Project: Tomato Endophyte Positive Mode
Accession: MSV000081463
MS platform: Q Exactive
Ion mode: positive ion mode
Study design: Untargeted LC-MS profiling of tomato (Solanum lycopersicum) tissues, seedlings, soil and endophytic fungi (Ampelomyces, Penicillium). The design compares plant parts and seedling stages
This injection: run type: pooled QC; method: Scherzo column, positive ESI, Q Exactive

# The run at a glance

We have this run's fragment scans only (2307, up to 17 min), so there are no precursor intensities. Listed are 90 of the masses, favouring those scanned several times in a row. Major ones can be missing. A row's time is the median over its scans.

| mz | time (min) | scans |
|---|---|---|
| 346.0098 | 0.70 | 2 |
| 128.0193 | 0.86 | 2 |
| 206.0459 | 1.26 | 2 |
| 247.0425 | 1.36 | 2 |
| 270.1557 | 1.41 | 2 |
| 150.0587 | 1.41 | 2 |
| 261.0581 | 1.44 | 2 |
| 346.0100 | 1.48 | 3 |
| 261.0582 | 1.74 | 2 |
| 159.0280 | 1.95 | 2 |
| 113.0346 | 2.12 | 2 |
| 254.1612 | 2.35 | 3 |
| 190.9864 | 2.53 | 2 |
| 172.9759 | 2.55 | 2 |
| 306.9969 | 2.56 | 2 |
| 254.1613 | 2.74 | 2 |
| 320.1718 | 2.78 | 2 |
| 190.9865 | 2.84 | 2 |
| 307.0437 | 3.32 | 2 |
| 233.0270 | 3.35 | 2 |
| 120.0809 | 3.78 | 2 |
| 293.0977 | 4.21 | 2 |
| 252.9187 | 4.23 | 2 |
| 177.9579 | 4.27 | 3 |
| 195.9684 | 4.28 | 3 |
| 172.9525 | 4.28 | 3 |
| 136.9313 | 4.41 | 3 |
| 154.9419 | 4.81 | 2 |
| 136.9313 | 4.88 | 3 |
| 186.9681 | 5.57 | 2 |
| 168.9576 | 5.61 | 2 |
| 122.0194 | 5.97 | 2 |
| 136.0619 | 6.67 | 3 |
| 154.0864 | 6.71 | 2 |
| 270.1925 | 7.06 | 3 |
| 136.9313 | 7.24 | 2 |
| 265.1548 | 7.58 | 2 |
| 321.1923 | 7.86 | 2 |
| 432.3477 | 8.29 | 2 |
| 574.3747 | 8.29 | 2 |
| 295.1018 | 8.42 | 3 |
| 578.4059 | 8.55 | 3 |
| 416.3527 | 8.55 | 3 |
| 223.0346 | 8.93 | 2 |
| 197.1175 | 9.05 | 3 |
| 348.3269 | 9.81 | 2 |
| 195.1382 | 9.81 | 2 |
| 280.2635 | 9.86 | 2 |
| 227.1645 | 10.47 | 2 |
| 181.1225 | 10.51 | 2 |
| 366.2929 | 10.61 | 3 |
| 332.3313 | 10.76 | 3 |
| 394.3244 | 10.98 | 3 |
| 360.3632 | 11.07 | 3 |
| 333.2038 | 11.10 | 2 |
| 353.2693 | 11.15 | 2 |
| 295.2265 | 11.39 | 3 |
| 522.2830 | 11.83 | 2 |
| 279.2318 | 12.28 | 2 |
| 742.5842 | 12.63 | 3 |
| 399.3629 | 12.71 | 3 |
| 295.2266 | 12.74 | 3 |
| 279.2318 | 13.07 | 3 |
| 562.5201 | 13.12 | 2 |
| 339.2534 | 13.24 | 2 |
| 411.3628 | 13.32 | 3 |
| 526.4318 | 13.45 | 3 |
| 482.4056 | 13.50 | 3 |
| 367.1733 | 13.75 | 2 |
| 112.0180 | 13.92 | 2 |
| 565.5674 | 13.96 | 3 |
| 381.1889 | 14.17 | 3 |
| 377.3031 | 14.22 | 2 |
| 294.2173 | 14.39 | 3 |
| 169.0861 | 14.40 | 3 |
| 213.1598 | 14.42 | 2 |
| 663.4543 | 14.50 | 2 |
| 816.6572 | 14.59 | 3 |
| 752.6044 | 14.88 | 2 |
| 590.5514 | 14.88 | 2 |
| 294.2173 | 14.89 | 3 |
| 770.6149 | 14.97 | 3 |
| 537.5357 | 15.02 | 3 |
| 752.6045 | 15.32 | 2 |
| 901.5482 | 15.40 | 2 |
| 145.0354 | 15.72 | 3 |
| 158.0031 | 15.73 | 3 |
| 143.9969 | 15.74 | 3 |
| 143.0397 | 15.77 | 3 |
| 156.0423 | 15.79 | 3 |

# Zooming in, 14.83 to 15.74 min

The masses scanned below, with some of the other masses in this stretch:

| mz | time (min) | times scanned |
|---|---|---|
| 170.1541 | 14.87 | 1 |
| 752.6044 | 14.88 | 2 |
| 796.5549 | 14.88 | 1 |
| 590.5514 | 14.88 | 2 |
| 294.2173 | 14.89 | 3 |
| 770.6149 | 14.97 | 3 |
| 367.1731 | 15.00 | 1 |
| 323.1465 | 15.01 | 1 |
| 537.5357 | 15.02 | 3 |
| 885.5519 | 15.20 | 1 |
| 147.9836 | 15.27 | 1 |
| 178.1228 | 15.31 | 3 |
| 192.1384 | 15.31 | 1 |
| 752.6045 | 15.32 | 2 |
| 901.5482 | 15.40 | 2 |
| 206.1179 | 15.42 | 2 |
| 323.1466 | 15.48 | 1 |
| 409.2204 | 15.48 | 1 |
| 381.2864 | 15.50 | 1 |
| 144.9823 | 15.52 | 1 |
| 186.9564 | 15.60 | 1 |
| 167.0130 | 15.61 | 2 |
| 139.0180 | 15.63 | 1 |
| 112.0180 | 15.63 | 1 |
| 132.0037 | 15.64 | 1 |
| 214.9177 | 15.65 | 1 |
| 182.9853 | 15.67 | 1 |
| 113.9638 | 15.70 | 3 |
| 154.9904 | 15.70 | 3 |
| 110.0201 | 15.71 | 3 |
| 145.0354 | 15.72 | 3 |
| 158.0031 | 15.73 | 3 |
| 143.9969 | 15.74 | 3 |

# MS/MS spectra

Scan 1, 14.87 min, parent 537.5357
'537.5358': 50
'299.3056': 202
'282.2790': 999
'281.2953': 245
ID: [M+H]+ of C34H68N2O2; probably N-[2-(hexadecanoylamino)ethyl]hexadecanamide, CCCCCCCCCCCCCCCC(=O)NCCNC(=O)CCCCCCCCCCCCCCC or a near isomer. Estimated probability 0.73. Class: Fatty Acyls.
Assigned peaks:
- 281.2953: C18H37N2+
- 282.2790: C18H36NO+
- 299.3056: C18H39N2O+
- 537.5358: precursor

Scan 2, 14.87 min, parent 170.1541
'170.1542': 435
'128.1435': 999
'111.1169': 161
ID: Ion C10H20NO+, likely [M+H]+ of C10H19NO; structure open. Estimated probability 0.92.
Assigned peaks:
- 111.1169: C8H15+ (loss of C2H5NO)
- 128.1435: C8H18N+ (loss of C2H2O)
- 170.1542: precursor

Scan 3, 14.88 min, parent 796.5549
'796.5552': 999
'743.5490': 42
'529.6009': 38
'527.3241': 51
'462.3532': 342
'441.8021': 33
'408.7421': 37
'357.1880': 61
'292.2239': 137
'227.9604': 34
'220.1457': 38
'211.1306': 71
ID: Ion formula C42H79NNaO11+; adduct and structure open. This scan alone may not settle the call.

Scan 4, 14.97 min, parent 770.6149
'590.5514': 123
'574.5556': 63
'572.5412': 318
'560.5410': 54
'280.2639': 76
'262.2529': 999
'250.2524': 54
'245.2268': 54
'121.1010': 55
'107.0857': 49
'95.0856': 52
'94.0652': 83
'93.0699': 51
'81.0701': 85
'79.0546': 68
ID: Ion C44H84NO9+, likely [M+H]+ of C44H83NO9; structure open. Estimated probability 0.96. Class: Sphingolipids.
Assigned peaks:
- 79.0546: C6H7+
- 81.0701: C6H9+
- 93.0699: C7H9+
- 94.0652: C6H8N+
- 95.0856: C7H11+
- 107.0857: C8H11+
- 121.1010: C9H13+
- 245.2268: C18H29+
- 250.2524: C17H32N+
- 262.2529: C18H32N+
- 280.2639: C18H34NO+
- 560.5410: C37H70NO2+
- 572.5412: C38H70NO2+
- 574.5556: C38H72NO2+
- 590.5514: C38H72NO3+

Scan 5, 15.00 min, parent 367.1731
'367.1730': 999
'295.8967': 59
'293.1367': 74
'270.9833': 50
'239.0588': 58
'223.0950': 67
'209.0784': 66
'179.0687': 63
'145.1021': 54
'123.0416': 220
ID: Tentative composition C17H28NaO7+. This scan alone may not settle the call. Estimated probability 0.68.
Assigned peaks:
- 123.0416: C5H8NaO2+
- 145.1021: C11H13+
- 179.0687: C8H12NaO3+
- 209.0784: C9H14NaO4+
- 223.0950: C10H16NaO4+
- 293.1367: C14H22NaO5+ (loss of C3H6O2)
- 367.1730: precursor
Ranked candidates for C17H28O7 [M+Na]+:
- 11% CCC(O)CC(CC1CC(CC(C)O)OC1=O)OC(=O)CC(C)=O
- 89% not listed

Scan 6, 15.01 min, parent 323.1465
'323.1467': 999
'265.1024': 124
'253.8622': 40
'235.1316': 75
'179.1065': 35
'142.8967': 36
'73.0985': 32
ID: Ion formula C15H24NaO6+; adduct and structure open. This scan alone may not settle the call.

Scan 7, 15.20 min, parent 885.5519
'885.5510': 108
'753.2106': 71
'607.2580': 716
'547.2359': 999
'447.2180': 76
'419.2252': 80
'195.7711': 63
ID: Ion C55H73N4O6+, likely [M+H]+ of C55H72N4O6; structure open. Estimated probability 0.71. Class: Tetrapyrroles and derivatives.
Assigned peaks:
- 547.2359: C33H31N4O4+
- 607.2580: C35H35N4O6+
- 885.5510: precursor
Ranked candidates for C55H72N4O6 [M+H]+:
- 35% Pheophytin-b, C=Cc1c(C)c2cc3nc(c4c5[nH]c(cc6nc(cc1[nH]2)C(C=O)=C6CC)c(C)c5C(=O)C4C(=O)OC)C(CCC(=O)OCC=C(C)CCCC(C)CCCC(C)CCCC(C)C)C3C
- 9% CCC1=C(C)c2cc3[nH]c(cc4nc(c5c6[nH]c(cc1n2)c(C)c6C(O)=C5C(=O)OC)C(CCC(=O)OCC=C(C)CCCC(C)CCCC(C)CCCC(C)C)=C4C)c(C)c3C(C)=O
- 6% C=Cc1c(C=O)c2cc3nc(c4c5[nH]c(cc6nc(cc1[nH]2)C(C)=C6CC)c(C)c5C(O)=C4C(=O)OC)C(CCC(=O)OCC=C(C)CCCC(C)CCCC(C)CCCC(C)C)C3C
- 50% not listed

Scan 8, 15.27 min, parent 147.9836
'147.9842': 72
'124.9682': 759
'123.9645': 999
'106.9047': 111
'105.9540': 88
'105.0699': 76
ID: Likely inorganic or metal-containing ion. Estimated probability 0.80.

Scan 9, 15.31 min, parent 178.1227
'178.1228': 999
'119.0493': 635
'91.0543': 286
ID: Ion formula C11H16NO+; adduct and structure open. Estimated probability 1.00.
Assigned peaks:
- 91.0543: C7H7+ (loss of C4H9NO)
- 119.0493: C8H7O+ (loss of C3H9N)
- 178.1228: precursor
Ranked candidates for C11H16NO [M]+:
- 28% trimethyl(phenacyl)azanium, C[N+](C)(C)CC(=O)c1ccccc1
- 18% (2-formylphenyl)methyl-trimethylazanium, C[N+](C)(C)Cc1ccccc1C=O
- 13% [(E)-2-(4-hydroxyphenyl)ethenyl]-trimethylazanium, C[N+](C)(C)C=Cc1ccc(O)cc1
- 5% trimethyl-(4-methylbenzoyl)azanium, Cc1ccc(C(=O)[N+](C)(C)C)cc1
- 36% not listed

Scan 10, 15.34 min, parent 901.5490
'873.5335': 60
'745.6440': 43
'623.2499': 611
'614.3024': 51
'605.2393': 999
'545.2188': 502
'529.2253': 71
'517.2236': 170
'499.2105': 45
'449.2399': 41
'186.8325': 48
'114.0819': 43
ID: Ion C55H73N4O7+, likely [M+H]+ of C55H72N4O7; structure open. Estimated probability 0.85.
Assigned peaks:
- 449.2399: C22H33N4O6+
- 545.2188: C33H29N4O4+
- 605.2393: C35H33N4O6+
- 614.3024: C39H40N3O4+
- 623.2499: C35H35N4O7+

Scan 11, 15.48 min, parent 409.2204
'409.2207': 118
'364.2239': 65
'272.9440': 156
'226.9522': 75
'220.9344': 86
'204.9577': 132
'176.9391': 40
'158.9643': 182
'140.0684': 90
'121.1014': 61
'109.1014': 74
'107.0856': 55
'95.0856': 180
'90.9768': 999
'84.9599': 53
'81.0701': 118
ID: Ion formula C20H34NaO7+; adduct and structure open. This scan alone may not settle the call. Some main peaks are unassigned, so the spectrum may be mixed.

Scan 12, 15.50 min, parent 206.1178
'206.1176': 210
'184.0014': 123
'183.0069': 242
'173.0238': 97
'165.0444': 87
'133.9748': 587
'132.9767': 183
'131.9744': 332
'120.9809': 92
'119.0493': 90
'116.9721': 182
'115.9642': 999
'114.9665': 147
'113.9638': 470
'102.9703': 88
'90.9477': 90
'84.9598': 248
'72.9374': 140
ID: Ion formula C12H16NO2+; adduct and structure open. This scan alone may not settle the call. Some main peaks are unassigned, so the spectrum may be mixed.

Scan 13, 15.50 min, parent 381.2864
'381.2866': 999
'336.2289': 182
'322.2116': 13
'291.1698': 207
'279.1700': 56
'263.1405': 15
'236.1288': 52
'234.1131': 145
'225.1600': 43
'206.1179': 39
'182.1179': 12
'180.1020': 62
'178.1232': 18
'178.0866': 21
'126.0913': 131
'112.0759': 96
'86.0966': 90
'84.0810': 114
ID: Neutral losses: C2H7N to 336.2289. Small ions: 112.0759 C6H10NO+, 86.0966 C5H12N+, 84.0810 C5H10N+. Possible markers: 86.0966 (leucine or isoleucine immonium), 84.0810 (lysine or pipecolate immonium). Ranked ion formulas (unconfirmed): C20H37N4O3+ 0.16. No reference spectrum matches.

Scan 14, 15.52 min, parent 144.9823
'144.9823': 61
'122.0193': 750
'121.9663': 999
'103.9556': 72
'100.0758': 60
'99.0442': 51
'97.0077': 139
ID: Likely inorganic or metal-containing ion. This scan alone may not settle the call. Estimated probability 0.78.

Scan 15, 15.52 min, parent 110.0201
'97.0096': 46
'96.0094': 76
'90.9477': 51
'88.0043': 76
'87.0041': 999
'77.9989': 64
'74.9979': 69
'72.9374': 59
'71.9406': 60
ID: Likely inorganic or metal-containing ion. This scan alone may not settle the call. Estimated probability 0.90.

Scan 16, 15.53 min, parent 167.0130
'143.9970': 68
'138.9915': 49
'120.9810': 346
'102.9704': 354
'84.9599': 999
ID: Likely inorganic or metal-containing ion. Estimated probability 0.80.

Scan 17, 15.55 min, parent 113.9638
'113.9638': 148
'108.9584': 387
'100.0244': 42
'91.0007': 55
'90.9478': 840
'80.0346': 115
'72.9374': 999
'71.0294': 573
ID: Probably not a sample metabolite as such: iron adduct ion, FeC2H4NO+. Estimated probability 0.97.

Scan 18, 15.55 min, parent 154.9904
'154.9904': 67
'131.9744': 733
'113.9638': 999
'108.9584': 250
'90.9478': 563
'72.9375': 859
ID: Likely inorganic or metal-containing ion. Estimated probability 0.80.

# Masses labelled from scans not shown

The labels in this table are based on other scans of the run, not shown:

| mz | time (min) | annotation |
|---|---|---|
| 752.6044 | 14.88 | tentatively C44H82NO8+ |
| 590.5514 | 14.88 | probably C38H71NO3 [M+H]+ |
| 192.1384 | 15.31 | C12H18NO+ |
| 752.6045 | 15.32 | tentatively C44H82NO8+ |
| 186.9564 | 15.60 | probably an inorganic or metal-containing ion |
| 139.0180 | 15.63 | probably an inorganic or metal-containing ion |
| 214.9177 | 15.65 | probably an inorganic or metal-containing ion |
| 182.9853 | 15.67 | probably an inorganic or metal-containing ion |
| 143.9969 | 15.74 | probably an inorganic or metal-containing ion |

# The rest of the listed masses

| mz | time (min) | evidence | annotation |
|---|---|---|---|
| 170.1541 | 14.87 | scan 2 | probably C10H19NO [M+H]+ |
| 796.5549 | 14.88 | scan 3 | probably C42H79NNaO11+ |
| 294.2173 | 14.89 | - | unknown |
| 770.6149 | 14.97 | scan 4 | probably C44H83NO9 [M+H]+ |
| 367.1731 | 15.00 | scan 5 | tentatively C17H28NaO7+ |
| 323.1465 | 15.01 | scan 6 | probably C15H24NaO6+ |
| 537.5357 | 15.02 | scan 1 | likely N-[2-(hexadecanoylamino)ethyl]hexadecanamide or an isomer, C34H68N2O2 [M+H]+, usually a lab contaminant |
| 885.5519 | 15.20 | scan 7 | probably C55H72N4O6 [M+H]+ |
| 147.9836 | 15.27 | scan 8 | probably an inorganic or metal-containing ion |
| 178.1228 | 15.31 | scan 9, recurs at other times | C11H16NO+ (perhaps background, or a peak's tail) |
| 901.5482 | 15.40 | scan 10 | probably C55H72N4O7 [M+H]+ |
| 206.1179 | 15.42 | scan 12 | probably C12H16NO2+ (the spectrum may be mixed) |
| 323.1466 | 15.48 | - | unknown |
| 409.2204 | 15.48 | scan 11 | probably C20H34NaO7+ (the spectrum may be mixed) |
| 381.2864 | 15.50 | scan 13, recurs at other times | unknown (perhaps background, or a peak's tail) |
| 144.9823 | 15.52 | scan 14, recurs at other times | probably an inorganic or metal-containing ion (perhaps background, or a peak's tail) |
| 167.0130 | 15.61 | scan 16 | probably an inorganic or metal-containing ion |
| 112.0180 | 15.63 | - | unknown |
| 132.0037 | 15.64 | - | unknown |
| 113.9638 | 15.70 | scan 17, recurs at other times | probably an iron adduct ion (perhaps background, or a peak's tail) |
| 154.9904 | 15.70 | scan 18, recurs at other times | probably an inorganic or metal-containing ion (perhaps background, or a peak's tail) |
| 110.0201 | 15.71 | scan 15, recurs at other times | probably an inorganic or metal-containing ion (perhaps background, or a peak's tail) |
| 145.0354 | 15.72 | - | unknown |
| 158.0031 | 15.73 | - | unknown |